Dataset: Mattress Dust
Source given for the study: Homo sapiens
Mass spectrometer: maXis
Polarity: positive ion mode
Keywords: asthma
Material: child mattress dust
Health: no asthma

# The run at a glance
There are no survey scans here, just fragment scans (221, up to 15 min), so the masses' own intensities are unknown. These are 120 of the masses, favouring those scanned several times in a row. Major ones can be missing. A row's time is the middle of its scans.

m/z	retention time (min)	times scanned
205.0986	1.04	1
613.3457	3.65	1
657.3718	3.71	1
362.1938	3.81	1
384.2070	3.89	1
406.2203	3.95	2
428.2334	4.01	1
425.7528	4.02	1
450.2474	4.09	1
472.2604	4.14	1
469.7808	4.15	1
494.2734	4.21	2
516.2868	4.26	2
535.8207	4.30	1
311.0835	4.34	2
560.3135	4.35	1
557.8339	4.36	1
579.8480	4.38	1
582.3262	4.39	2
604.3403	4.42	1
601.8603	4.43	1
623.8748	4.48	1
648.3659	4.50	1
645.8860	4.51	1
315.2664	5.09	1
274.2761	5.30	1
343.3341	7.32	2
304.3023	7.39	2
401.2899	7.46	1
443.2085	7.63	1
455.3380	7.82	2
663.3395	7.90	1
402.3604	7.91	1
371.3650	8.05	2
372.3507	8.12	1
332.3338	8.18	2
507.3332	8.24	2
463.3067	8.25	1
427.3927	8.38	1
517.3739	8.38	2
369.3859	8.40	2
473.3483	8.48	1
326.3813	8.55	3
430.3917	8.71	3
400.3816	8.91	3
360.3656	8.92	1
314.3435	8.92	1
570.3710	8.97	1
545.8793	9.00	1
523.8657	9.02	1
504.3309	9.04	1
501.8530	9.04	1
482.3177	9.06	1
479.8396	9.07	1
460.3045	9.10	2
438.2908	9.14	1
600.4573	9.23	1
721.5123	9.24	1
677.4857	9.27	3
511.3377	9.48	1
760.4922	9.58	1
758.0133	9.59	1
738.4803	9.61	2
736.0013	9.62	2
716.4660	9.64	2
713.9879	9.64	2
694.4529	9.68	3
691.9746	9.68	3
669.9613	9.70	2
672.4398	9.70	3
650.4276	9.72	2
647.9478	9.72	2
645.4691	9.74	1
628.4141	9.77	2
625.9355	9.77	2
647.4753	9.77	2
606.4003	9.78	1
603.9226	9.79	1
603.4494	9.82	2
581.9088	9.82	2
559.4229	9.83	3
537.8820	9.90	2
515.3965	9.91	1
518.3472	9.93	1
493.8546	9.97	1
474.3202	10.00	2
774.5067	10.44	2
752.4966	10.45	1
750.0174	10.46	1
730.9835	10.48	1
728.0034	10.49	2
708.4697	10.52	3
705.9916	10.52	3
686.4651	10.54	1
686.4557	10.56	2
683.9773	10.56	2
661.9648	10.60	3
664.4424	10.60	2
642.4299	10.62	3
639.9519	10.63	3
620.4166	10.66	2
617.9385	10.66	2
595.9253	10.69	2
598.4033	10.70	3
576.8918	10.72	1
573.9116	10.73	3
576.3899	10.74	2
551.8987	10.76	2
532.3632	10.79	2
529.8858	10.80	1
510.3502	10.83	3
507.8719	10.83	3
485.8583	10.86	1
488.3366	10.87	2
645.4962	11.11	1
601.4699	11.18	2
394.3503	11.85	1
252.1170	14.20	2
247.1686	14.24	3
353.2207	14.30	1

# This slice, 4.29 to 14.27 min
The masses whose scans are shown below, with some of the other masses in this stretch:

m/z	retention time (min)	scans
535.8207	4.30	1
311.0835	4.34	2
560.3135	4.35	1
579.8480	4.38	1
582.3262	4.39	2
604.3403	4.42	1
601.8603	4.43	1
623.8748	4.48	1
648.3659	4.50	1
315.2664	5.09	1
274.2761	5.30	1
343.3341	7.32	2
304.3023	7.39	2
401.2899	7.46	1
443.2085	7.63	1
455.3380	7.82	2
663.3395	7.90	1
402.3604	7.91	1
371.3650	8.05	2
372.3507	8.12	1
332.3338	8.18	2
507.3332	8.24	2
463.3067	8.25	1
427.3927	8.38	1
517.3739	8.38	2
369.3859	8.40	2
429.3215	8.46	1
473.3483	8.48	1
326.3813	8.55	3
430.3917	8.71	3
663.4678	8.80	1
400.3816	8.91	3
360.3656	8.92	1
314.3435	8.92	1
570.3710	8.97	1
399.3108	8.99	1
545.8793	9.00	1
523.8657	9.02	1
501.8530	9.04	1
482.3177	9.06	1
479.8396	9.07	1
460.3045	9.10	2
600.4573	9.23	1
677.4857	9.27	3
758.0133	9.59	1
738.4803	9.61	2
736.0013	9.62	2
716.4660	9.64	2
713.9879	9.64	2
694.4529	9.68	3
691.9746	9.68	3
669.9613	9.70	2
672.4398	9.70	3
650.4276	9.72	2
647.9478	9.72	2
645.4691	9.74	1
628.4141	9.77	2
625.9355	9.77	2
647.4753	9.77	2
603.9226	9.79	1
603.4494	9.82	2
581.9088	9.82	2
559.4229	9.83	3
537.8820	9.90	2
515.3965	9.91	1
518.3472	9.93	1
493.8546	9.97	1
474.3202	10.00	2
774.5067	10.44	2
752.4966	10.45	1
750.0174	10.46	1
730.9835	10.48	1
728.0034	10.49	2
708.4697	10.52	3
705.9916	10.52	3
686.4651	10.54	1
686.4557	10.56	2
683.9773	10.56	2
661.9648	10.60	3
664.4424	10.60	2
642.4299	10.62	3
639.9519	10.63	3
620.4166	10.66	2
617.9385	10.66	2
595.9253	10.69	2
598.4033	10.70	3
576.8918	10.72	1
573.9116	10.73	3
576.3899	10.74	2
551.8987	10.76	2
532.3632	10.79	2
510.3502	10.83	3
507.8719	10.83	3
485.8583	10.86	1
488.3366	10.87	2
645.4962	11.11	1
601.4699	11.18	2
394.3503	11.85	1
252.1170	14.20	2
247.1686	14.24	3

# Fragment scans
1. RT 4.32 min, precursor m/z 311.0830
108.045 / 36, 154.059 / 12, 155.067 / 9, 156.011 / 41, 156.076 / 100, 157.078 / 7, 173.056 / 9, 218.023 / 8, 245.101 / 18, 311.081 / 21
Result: Likely Sulfadimethoxine, COc1cc(NS(=O)(=O)c2ccc(N)cc2)nc(OC)n1 (C12H14N4O4S, [M+H]+). (p = 0.78).
Annotated peaks: 311.081 C12H15N4O4S+ (precursor) | 245.101 C12H13N4O2+ | 218.023 C6H8N3O4S+ | 173.056 C6H9N2O4+ | 156.076 C6H10N3O2+ | 156.011 C6H6NO2S+ | 154.059 C6H8N3O2+ | 108.045 C6H6NO+
Candidates for C12H14N4O4S [M+H]+, with the chance of each: Sulfadimethoxine, COc1cc(NS(=O)(=O)c2ccc(N)cc2)nc(OC)n1 0.78 | sulphamoprine, COc1cc(OC)nc(NS(=O)(=O)c2ccc(N)cc2)n1 0.09 | Sulfadoxine, COc1ncnc(NS(=O)(=O)c2ccc(N)cc2)c1OC 0.05 | something else 0.08

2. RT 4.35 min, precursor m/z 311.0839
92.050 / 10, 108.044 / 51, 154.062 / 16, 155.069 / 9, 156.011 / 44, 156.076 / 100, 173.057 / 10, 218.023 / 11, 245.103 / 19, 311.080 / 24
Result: Likely Sulfadimethoxine, COc1cc(NS(=O)(=O)c2ccc(N)cc2)nc(OC)n1 (C12H14N4O4S, [M+H]+). This scan alone may not settle the call. (p = 0.72).
Annotated peaks: 311.080 C12H15N4O4S+ (precursor) | 245.103 C12H13N4O2+ | 218.023 C6H8N3O4S+ | 173.057 C6H9N2O4+ | 156.076 C6H10N3O2+ | 156.011 C6H6NO2S+ | 154.062 C6H8N3O2+ | 108.044 C6H6NO+ | 92.050 C6H6N+
Candidates for C12H14N4O4S [M+H]+, with the chance of each: Sulfadimethoxine, COc1cc(NS(=O)(=O)c2ccc(N)cc2)nc(OC)n1 0.72 | sulphamoprine, COc1cc(OC)nc(NS(=O)(=O)c2ccc(N)cc2)n1 0.08 | Sulfadoxine, COc1ncnc(NS(=O)(=O)c2ccc(N)cc2)c1OC 0.05 | something else 0.15

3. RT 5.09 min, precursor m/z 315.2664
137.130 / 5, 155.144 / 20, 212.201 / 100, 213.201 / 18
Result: [M+H]+ of C17H34N2O3; best candidate, uncertain: 2-[3-(decanoylamino)propyl-dimethylazaniumyl]acetate, CCCCCCCCCC(=O)NCCC[N+](C)(C)CC(=O)[O-]. (p = 0.54).
Annotated peaks: 212.201 C13H26NO+ | 155.144 C10H19O+
Candidates for C17H34N2O3 [M+H]+, with the chance of each: 2-[3-(decanoylamino)propyl-dimethylazaniumyl]acetate, CCCCCCCCCC(=O)NCCC[N+](C)(C)CC(=O)[O-] 0.54 | something else 0.46

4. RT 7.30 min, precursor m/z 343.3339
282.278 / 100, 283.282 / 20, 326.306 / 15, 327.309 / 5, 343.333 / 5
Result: Tentative composition C20H43N2O2+. (p = 0.80).
Annotated peaks: 343.333 C20H43N2O2+ (precursor) | 326.306 C20H40NO2+ | 282.278 C18H36NO+
Candidates for C20H42N2O2 [M+H]+, with the chance of each: N-[2-(2-hydroxyethylamino)ethyl]hexadecanamide, CCCCCCCCCCCCCCCC(=O)NCCNCCO 0.13 | 2-(hexadecanoylamino)-N,N-dimethylethanamine oxide, CCCCCCCCCCCCCCCC(=O)NCC[N+](C)(C)[O-] 0.04 | something else 0.83

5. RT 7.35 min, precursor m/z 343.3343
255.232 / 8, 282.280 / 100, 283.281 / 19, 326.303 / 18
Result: Tentative composition C20H43N2O2+. (p = 0.80).
Annotated peaks: 326.303 C20H40NO2+ | 282.280 C18H36NO+ | 255.232 C16H31O2+
Candidates for C20H42N2O2 [M+H]+, with the chance of each: N-[2-(2-hydroxyethylamino)ethyl]hexadecanamide, CCCCCCCCCCCCCCCC(=O)NCCNCCO 0.13 | 2-(hexadecanoylamino)-N,N-dimethylethanamine oxide, CCCCCCCCCCCCCCCC(=O)NCC[N+](C)(C)[O-] 0.04 | something else 0.83

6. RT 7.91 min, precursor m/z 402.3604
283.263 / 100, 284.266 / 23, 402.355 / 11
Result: Tentative composition C23H48NO4+. (p = 0.63).
Annotated peaks: 402.355 C23H48NO4+ (precursor) | 283.263 C18H35O2+
Candidates for C23H48NO4 [M]+, with the chance of each: 2-hexadecanoyloxyethyl-bis(2-hydroxyethyl)-methylazanium, CCCCCCCCCCCCCCCC(=O)OCC[N+](C)(CCO)CCO 0.47 | something else 0.53

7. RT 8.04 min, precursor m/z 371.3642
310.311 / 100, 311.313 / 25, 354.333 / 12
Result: Ion C22H47N2O2+, likely [M+H]+ of C22H46N2O2; structure open. (p = 0.99).
Annotated peaks: 354.333 C22H44NO2+ | 310.311 C20H40NO+

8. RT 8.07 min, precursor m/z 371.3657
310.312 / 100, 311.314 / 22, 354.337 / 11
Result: Ion C22H47N2O2+, likely [M+H]+ of C22H46N2O2; structure open. (p = 0.99).
Annotated peaks: 354.337 C22H44NO2+ | 310.312 C20H40NO+

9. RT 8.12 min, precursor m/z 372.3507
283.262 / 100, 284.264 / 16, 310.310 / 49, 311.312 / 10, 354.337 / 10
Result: Ion C22H46NO3+, likely [M+H]+ of C22H45NO3; structure open. (p = 0.82).
Annotated peaks: 354.337 C22H44NO2+ | 310.310 C20H40NO+ | 283.262 C18H35O2+
Candidates for C22H46NO3 [M]+, with the chance of each: 2-hexadecanoyloxyethyl-(2-hydroxyethyl)-dimethylazanium, CCCCCCCCCCCCCCCC(=O)OCC[N+](C)(C)CCO 0.11 | something else 0.89

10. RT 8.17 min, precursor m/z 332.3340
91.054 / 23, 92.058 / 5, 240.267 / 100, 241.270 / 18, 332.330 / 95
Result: Tentatively Benzyl-dimethyl-tetradecylammonium, CCCCCCCCCCCCCC[N+](C)(C)Cc1ccccc1 or a related isomer (C23H42N, [M]+). (p = 0.65).
Annotated peaks: 332.330 C23H42N+ (precursor) | 240.267 C16H34N+ | 91.054 C7H7+
Candidates, with the chance of each: Benzyl-dimethyl-tetradecylammonium, CCCCCCCCCCCCCC[N+](C)(C)Cc1ccccc1 as [M]+ 0.36 | N-benzylhexadecan-1-amine, CCCCCCCCCCCCCCCCNCc1ccccc1 as [M+H]+ 0.03 | something else 0.61

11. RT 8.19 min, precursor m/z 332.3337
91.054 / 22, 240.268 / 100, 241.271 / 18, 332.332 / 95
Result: Tentatively Benzyl-dimethyl-tetradecylammonium, CCCCCCCCCCCCCC[N+](C)(C)Cc1ccccc1 or a related isomer (C23H42N, [M]+). (p = 0.65).
Annotated peaks: 332.332 C23H42N+ (precursor) | 240.268 C16H34N+ | 91.054 C7H7+
Candidates, with the chance of each: Benzyl-dimethyl-tetradecylammonium, CCCCCCCCCCCCCC[N+](C)(C)Cc1ccccc1 as [M]+ 0.36 | N-benzylhexadecan-1-amine, CCCCCCCCCCCCCCCCNCc1ccccc1 as [M+H]+ 0.03 | something else 0.61

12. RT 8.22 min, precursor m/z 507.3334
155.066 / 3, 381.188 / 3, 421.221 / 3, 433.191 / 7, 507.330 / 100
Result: Ion formula C29H47O7+; adduct and structure open.

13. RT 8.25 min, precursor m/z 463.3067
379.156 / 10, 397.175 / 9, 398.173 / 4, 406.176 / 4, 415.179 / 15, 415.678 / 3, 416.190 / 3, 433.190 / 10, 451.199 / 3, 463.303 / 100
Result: Tentative composition C25H44NaO6+. Another ion of the same compound would help confirm this.

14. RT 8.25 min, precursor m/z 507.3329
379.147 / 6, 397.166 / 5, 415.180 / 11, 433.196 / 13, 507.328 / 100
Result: Tentative composition C29H47O7+. This scan alone may not settle the call.

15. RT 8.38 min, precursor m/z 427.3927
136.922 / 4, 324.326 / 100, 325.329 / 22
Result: Tentatively carboxymethyl-dimethyl-[3-(octadecanoylamino)propyl]azanium, CCCCCCCCCCCCCCCCCC(=O)NCCC[N+](C)(C)CC(=O)[O-] or a related isomer (C25H50N2O3, [M+H]+). (p = 0.69).
Annotated peaks: 324.326 C21H42NO+

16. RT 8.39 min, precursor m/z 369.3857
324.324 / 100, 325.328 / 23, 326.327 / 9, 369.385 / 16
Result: [M+H]+ of C23H48N2O; probably Stearamidopropyl dimethylamine, CCCCCCCCCCCCCCCCCC(=O)NCCCN(C)C or a near isomer. (p = 0.80).
Annotated peaks: 369.385 C23H49N2O+ (precursor) | 324.324 C21H42NO+

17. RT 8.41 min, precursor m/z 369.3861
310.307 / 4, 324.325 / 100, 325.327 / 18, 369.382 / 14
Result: Ion C23H49N2O+, likely [M+H]+ of C23H48N2O; structure open. (p = 0.77).
Annotated peaks: 369.382 C23H49N2O+ (precursor) | 324.325 C21H42NO+ | 310.307 C20H40NO+

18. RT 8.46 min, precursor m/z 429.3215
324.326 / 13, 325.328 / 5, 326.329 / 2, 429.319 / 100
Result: Tentative composition C22H46NaO6+. Another ion of the same compound would help confirm this.

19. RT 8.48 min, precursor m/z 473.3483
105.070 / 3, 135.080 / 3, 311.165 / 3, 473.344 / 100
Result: Ion C24H50NaO7+, likely [M+Na]+ of C24H50O7; structure open. Another ion of the same compound would help confirm this. (p = 0.87).
Annotated peaks: 473.344 C24H50NaO7+ (precursor) | 105.070 C8H9+

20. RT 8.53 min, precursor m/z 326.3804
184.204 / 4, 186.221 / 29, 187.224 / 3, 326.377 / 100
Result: [M]+ of C22H48N; probably Didecyl-dimethylammonium, CCCCCCCCCC[N+](C)(C)CCCCCCCCCC or a near isomer. This scan alone may not settle the call. (p = 0.73).
Annotated peaks: 326.377 C22H48N+ (precursor) | 186.221 C12H28N+ | 184.204 C12H26N+
Candidates for C22H48N [M]+, with the chance of each: Didecyl-dimethylammonium, CCCCCCCCCC[N+](C)(C)CCCCCCCCCC 0.40 | dodecyl-dimethyl-octylazanium, CCCCCCCCCCCC[N+](C)(C)CCCCCCCC 0.04 | something else 0.56

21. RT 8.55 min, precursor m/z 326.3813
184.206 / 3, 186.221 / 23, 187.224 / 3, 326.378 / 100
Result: Tentatively Didecyl-dimethylammonium, CCCCCCCCCC[N+](C)(C)CCCCCCCCCC or a related isomer (C22H48N, [M]+). This scan alone may not settle the call. (p = 0.69).
Annotated peaks: 326.378 C22H48N+ (precursor) | 186.221 C12H28N+ | 184.206 C12H26N+
Candidates for C22H48N [M]+, with the chance of each: Didecyl-dimethylammonium, CCCCCCCCCC[N+](C)(C)CCCCCCCCCC 0.36 | dodecyl-dimethyl-octylazanium, CCCCCCCCCCCC[N+](C)(C)CCCCCCCC 0.04 | something else 0.60

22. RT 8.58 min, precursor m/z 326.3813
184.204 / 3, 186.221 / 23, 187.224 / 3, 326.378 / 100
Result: [M]+ of C22H48N; probably Didecyl-dimethylammonium, CCCCCCCCCC[N+](C)(C)CCCCCCCCCC or a near isomer. This scan alone may not settle the call. (p = 0.77).
Annotated peaks: 326.378 C22H48N+ (precursor) | 186.221 C12H28N+ | 184.204 C12H26N+

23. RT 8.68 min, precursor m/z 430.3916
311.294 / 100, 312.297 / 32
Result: Tentatively bis(2-hydroxyethyl)-methyl-(2-octadecanoyloxyethyl)azanium, CCCCCCCCCCCCCCCCCC(=O)OCC[N+](C)(CCO)CCO or a related isomer (C25H52NO4, [M]+). (p = 0.62).
Annotated peaks: 311.294 C20H39O2+

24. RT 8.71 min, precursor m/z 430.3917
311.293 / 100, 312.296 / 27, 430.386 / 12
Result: Tentatively bis(2-hydroxyethyl)-methyl-(2-octadecanoyloxyethyl)azanium, CCCCCCCCCCCCCCCCCC(=O)OCC[N+](C)(CCO)CCO or a related isomer (C25H52NO4, [M]+). (p = 0.62).
Annotated peaks: 430.386 C25H52NO4+ (precursor) | 311.293 C20H39O2+

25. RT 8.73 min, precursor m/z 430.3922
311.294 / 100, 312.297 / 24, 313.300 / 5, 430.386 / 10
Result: Tentatively bis(2-hydroxyethyl)-methyl-(2-octadecanoyloxyethyl)azanium, CCCCCCCCCCCCCCCCCC(=O)OCC[N+](C)(CCO)CCO or a related isomer (C25H52NO4, [M]+). (p = 0.62).
Annotated peaks: 430.386 C25H52NO4+ (precursor) | 311.294 C20H39O2+

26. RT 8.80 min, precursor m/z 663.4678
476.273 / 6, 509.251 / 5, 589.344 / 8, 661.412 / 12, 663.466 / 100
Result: Tentative composition C33H68NaO11+. Another ion of the same compound would help confirm this.

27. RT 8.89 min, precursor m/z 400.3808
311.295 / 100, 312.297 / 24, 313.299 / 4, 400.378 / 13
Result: Tentatively 2-hydroxyethyl-dimethyl-(2-octadecanoyloxyethyl)azanium, CCCCCCCCCCCCCCCCCC(=O)OCC[N+](C)(C)CCO or a related isomer (C24H50NO3, [M]+). (p = 0.59).
Annotated peaks: 400.378 C24H50NO3+ (precursor) | 311.295 C20H39O2+

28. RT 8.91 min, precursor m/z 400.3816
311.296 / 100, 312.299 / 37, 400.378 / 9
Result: Tentative composition C24H50NO3+. This scan alone may not settle the call. (p = 0.84).
Annotated peaks: 400.378 C24H50NO3+ (precursor) | 311.296 C20H39O2+
Candidates for C24H50NO3 [M]+, with the chance of each: 2-hydroxyethyl-dimethyl-(2-octadecanoyloxyethyl)azanium, CCCCCCCCCCCCCCCCCC(=O)OCC[N+](C)(C)CCO 0.33 | something else 0.67

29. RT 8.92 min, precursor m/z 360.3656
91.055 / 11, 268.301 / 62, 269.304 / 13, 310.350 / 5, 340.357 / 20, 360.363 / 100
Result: Tentatively Cetalkonium, CCCCCCCCCCCCCCCC[N+](C)(C)Cc1ccccc1 or a related isomer (C25H46N, [M]+). (p = 0.63).
Annotated peaks: 360.363 C25H46N+ (precursor) | 310.350 C21H44N+ | 268.301 C18H38N+ | 91.055 C7H7+

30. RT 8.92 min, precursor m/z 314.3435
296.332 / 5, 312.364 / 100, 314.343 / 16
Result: Ion formula C20H44NO+; adduct and structure open. This scan alone may not settle the call. Much of the strong signal is not assigned to this ion.

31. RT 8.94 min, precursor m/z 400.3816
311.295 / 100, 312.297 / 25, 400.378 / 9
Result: Tentatively 2-hydroxyethyl-dimethyl-(2-octadecanoyloxyethyl)azanium, CCCCCCCCCCCCCCCCCC(=O)OCC[N+](C)(C)CCO or a related isomer (C24H50NO3, [M]+). (p = 0.59).
Annotated peaks: 400.378 C24H50NO3+ (precursor) | 311.295 C20H39O2+

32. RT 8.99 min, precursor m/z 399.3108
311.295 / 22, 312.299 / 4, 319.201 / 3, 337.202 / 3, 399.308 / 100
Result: Ion C21H44NaO5+, likely [M+Na]+ of C21H44O5; structure open. Another ion of the same compound would help confirm this. (p = 0.73).
Annotated peaks: 399.308 C21H44NaO5+ (precursor) | 311.295 C20H39O2+

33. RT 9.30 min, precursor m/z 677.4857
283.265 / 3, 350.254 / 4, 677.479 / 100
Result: Ion formula C34H70NaO11+; adduct and structure open. Another ion of the same compound would help confirm this.

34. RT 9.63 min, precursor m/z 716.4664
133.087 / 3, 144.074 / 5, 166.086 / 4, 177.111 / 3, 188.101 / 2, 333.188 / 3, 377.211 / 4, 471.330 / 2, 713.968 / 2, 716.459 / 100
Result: Tentative composition C34H70NO12S+. This scan alone may not settle the call. (p = 0.72)

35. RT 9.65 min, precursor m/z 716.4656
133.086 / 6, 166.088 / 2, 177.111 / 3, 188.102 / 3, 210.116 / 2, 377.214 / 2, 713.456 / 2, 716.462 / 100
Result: Tentative composition C34H70NO12S+. This scan alone may not settle the call. (p = 0.72).
Annotated peaks: 716.462 C34H70NO12S+ (precursor) | 210.116 C8H20NO3S+

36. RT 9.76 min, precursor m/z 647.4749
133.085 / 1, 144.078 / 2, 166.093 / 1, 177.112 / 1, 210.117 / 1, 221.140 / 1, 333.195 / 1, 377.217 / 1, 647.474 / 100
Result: Ion C33H68NaO10+, likely [M+Na]+ of C33H68O10; structure open. (p = 0.77).
Annotated peaks: 647.474 C33H68NaO10+ (precursor) | 377.217 C16H34NaO8+ | 221.140 C10H21O5+
Candidates for C33H68O10 [M+Na]+, with the chance of each: CCCCCCCCCCCCCCCOCCOCCOCCOCCOCCOCCOCCOCCOCCO 0.39 | CCCCCCCCCCCCCOCCOCCOCCOCCOCCOCCOCCOCCOCCOCC 0.12 | CCCCCCCCCCCCOCC(C)OCC(C)OCC(C)OCCOCCOCCOCCOCCOCCO 0.05 | something else 0.44

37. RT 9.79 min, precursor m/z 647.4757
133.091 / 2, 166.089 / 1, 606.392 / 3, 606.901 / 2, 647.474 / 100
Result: Tentative composition C33H68NaO10+. This scan alone may not settle the call.

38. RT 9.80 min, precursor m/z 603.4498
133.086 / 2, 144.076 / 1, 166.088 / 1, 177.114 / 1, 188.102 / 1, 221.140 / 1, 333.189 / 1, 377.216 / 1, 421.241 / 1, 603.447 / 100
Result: Ion C31H64NaO9+, likely [M+Na]+ of C31H64O9; structure open. (p = 0.77).
Annotated peaks: 603.447 C31H64NaO9+ (precursor) | 421.241 C18H38NaO9+ | 377.216 C16H34NaO8+ | 333.189 C14H30NaO7+
Candidates for C31H64O9 [M+Na]+, with the chance of each: CCCCCCCCCCCCCCCOCCOCCOCCOCCOCCOCCOCCOCCO 0.28 | CCCCCCCCCCCCCOCCOCCOCCOCCOCCOCCOCCOCCOCC 0.16 | CCCCCCCCCCCCOCC(C)OCC(C)OCC(C)OCCOCCOCCOCCOCCO 0.04 | something else 0.52

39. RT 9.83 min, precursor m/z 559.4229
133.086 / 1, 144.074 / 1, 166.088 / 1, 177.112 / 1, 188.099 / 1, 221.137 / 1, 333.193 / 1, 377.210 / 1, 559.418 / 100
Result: Ion C29H60NaO8+, likely [M+Na]+ of C29H60O8; structure open.

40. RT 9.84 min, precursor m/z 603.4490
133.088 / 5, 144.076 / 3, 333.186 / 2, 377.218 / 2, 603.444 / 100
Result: Tentative composition C31H64NaO9+. This scan alone may not settle the call.

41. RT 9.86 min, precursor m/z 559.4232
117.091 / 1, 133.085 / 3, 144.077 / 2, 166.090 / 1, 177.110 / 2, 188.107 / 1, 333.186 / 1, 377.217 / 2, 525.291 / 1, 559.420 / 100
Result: Ion C29H60NaO8+, likely [M+Na]+ of C29H60O8; structure open. (p = 0.72). Class: Organooxygen compounds.
Annotated peaks: 559.420 C29H60NaO8+ (precursor) | 377.217 C16H34NaO8+ | 333.186 C14H30NaO7+ | 117.091 C6H13O2+
Candidates for C29H60O8 [M+Na]+, with the chance of each: CCCCCCCCCCCCCOCCOCCOCCOCCOCCOCCOCCOCC 0.36 | CCCCCCCCCCCCCCCOCCOCCOCCOCCOCCOCCOCCO 0.15 | CCCCCCCCCCCCOCCOCCOCCOCCOCCCCCOCCOCCO 0.04 | something else 0.45

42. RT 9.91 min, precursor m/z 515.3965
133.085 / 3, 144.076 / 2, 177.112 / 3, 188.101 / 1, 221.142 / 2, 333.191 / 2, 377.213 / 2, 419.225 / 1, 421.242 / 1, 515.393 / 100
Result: Tentative composition C27H56NaO7+. Another ion of the same compound would help confirm this.

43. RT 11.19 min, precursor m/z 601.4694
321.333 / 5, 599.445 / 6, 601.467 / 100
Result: Ion formula C32H66NaO8+; adduct and structure open. Another ion of the same compound would help confirm this.

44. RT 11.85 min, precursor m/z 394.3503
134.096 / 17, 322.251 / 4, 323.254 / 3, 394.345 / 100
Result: Likely DODPA, CC(C)(C)CC(C)(C)c1ccc(Nc2ccc(C(C)(C)CC(C)(C)C)cc2)cc1 (C28H43N, [M+H]+). (p = 0.71). Class: Benzene and substituted derivatives.
Annotated peaks: 394.345 C28H44N+ (precursor) | 322.251 C23H32N+ | 134.096 C9H12N+
Candidates for C28H43N [M+H]+, with the chance of each: DODPA, CC(C)(C)CC(C)(C)c1ccc(Nc2ccc(C(C)(C)CC(C)(C)C)cc2)cc1 0.71 | CCCCCC(C)(C)c1ccc(Nc2ccc(C(C)(C)CCCCC)cc2)cc1 0.12 | CCC(C)(C)C(C)(C)c1ccc(Nc2ccc(C(C)(C)C(C)(C)CC)cc2)cc1 0.04 | something else 0.13

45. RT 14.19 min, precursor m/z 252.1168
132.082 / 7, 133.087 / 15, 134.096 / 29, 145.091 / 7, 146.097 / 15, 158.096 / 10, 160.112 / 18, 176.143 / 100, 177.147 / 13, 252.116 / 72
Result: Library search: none. Formula candidates: C12H18N3OS+ 0.36.

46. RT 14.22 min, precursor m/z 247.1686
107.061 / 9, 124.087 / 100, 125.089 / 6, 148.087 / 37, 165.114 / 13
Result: Tentative composition C12H19N6+. (p = 0.74).
Annotated peaks: 165.114 C8H13N4+ | 148.087 C8H10N3+ | 124.087 C6H10N3+ | 107.061 C6H7N2+

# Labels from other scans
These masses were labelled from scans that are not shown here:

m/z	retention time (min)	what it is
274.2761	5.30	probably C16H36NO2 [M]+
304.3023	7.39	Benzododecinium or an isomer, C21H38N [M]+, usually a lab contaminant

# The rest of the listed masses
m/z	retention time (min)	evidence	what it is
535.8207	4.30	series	probably an ethoxylated polymer, one of a series with steps of C2H4O
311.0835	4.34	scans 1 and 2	likely Sulfadimethoxine, C12H14N4O4S [M+H]+, often an added standard
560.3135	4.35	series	probably an ethoxylated polymer, one of a series with steps of C2H4O
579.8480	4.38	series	probably an ethoxylated polymer, one of a series with steps of C2H4O
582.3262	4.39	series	probably an ethoxylated polymer, one of a series with steps of C2H4O
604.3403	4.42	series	probably an ethoxylated polymer, one of a series with steps of C2H4O
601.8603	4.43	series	probably an ethoxylated polymer, one of a series with steps of C2H4O
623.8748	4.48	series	probably an ethoxylated polymer, one of a series with steps of C2H4O
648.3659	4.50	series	probably an ethoxylated polymer, one of a series with steps of C2H4O
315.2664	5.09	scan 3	tentatively 2-[3-(decanoylamino)propyl-dimethylazaniumyl]acetate, C17H34N2O3 [M+H]+, usually a lab contaminant
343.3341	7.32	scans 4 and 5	tentatively C20H43N2O2+
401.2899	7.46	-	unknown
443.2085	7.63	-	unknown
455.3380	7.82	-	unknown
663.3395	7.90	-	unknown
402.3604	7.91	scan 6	tentatively C23H48NO4+
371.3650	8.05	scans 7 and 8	probably C22H46N2O2 [M+H]+
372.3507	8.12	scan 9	probably C22H45NO3 [M+H]+
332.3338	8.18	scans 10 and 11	tentatively Benzyl-dimethyl-tetradecylammonium or an isomer, C23H42N [M]+, usually a lab contaminant
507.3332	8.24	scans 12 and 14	probably C29H47O7+
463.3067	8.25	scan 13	tentatively C25H44NaO6+
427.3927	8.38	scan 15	tentatively carboxymethyl-dimethyl-[3-(octadecanoylamino)propyl]azanium or an isomer, C25H50N2O3 [M+H]+, usually a lab contaminant
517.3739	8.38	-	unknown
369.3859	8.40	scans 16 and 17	likely Stearamidopropyl dimethylamine or an isomer, C23H48N2O [M+H]+, usually a lab contaminant
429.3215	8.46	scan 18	tentatively C22H46NaO6+
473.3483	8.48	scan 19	probably C24H50O7 [M+Na]+
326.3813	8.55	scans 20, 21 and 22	likely Didecyl-dimethylammonium or an isomer, C22H48N [M]+, usually a lab contaminant
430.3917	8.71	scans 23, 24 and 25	tentatively bis(2-hydroxyethyl)-methyl-(2-octadecanoyloxyethyl)azanium or an isomer, C25H52NO4 [M]+, usually a lab contaminant
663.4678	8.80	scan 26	tentatively C33H68NaO11+
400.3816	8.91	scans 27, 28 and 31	tentatively 2-hydroxyethyl-dimethyl-(2-octadecanoyloxyethyl)azanium or an isomer, C24H50NO3 [M]+, usually a lab contaminant
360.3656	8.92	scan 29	tentatively Cetalkonium or an isomer, C25H46N [M]+, usually a lab contaminant
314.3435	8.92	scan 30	probably C20H44NO+ (the spectrum may be mixed)
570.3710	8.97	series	probably an ethoxylated polymer, one of a series with steps of C2H4O
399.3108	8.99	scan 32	probably C21H44O5 [M+Na]+
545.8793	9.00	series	probably an ethoxylated polymer, one of a series with steps of C2H4O
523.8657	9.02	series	probably an ethoxylated polymer, one of a series with steps of C2H4O
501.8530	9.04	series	probably an ethoxylated polymer, one of a series with steps of C2H4O
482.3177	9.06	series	probably an ethoxylated polymer, one of a series with steps of C2H4O
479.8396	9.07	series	probably an ethoxylated polymer, one of a series with steps of C2H4O
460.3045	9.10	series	probably an ethoxylated polymer, one of a series with steps of C2H4O
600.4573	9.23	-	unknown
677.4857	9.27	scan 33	probably C34H70NaO11+
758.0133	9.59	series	probably an ethoxylated polymer, one of a series with steps of C2H4O
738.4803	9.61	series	probably an ethoxylated polymer, one of a series with steps of C2H4O
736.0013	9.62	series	probably an ethoxylated polymer, one of a series with steps of C2H4O
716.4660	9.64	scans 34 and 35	tentatively C34H70NO12S+, in a PEG-type series, so probably a contaminant
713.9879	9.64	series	probably an ethoxylated polymer, one of a series with steps of C2H4O
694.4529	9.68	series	probably an ethoxylated polymer, one of a series with steps of C2H4O
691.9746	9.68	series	probably an ethoxylated polymer, one of a series with steps of C2H4O
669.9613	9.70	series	probably an ethoxylated polymer, one of a series with steps of C2H4O
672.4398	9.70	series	probably an ethoxylated polymer, one of a series with steps of C2H4O
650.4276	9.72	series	probably an ethoxylated polymer, one of a series with steps of C2H4O
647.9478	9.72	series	probably an ethoxylated polymer, one of a series with steps of C2H4O
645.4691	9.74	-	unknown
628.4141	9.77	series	probably an ethoxylated polymer, one of a series with steps of C2H4O
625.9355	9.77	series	probably an ethoxylated polymer, one of a series with steps of C2H4O
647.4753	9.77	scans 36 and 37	probably C33H68O10 [M+Na]+
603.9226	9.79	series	probably an ethoxylated polymer, one of a series with steps of C2H4O
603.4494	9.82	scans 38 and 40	probably C31H64O9 [M+Na]+
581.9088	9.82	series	probably an ethoxylated polymer, one of a series with steps of C2H4O
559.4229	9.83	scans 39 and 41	probably C29H60O8 [M+Na]+
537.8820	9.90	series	probably an ethoxylated polymer, one of a series with steps of C2H4O
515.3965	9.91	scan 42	tentatively C27H56NaO7+
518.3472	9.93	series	probably an ethoxylated polymer, one of a series with steps of C2H4O
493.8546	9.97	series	probably an ethoxylated polymer, one of a series with steps of C2H4O
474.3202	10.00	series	probably an ethoxylated polymer, one of a series with steps of C2H4O
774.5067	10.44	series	probably an ethoxylated polymer, one of a series with steps of C2H4O
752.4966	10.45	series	probably an ethoxylated polymer, one of a series with steps of C2H4O
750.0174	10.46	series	probably an ethoxylated polymer, one of a series with steps of C2H4O
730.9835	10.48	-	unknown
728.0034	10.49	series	probably an ethoxylated polymer, one of a series with steps of C2H4O
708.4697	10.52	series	probably an ethoxylated polymer, one of a series with steps of C2H4O
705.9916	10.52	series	probably an ethoxylated polymer, one of a series with steps of C2H4O
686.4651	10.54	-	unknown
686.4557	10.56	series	probably an ethoxylated polymer, one of a series with steps of C2H4O
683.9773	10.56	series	probably an ethoxylated polymer, one of a series with steps of C2H4O
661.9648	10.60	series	probably an ethoxylated polymer, one of a series with steps of C2H4O
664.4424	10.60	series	probably an ethoxylated polymer, one of a series with steps of C2H4O
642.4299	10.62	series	probably an ethoxylated polymer, one of a series with steps of C2H4O
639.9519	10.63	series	probably an ethoxylated polymer, one of a series with steps of C2H4O
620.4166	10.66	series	probably an ethoxylated polymer, one of a series with steps of C2H4O
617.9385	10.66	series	probably an ethoxylated polymer, one of a series with steps of C2H4O
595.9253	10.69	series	probably an ethoxylated polymer, one of a series with steps of C2H4O
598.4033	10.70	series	probably an ethoxylated polymer, one of a series with steps of C2H4O
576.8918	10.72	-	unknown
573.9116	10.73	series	probably an ethoxylated polymer, one of a series with steps of C2H4O
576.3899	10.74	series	probably an ethoxylated polymer, one of a series with steps of C2H4O
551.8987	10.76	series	probably an ethoxylated polymer, one of a series with steps of C2H4O
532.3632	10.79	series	probably an ethoxylated polymer, one of a series with steps of C2H4O
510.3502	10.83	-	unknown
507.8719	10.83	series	probably an ethoxylated polymer, one of a series with steps of C2H4O
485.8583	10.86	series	probably an ethoxylated polymer, one of a series with steps of C2H4O
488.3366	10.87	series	probably an ethoxylated polymer, one of a series with steps of C2H4O
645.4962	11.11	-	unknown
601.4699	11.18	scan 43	probably C32H66NaO8+
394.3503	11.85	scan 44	likely DODPA, C28H43N [M+H]+, usually a lab contaminant
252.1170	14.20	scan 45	unknown
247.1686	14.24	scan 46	tentatively C12H19N6+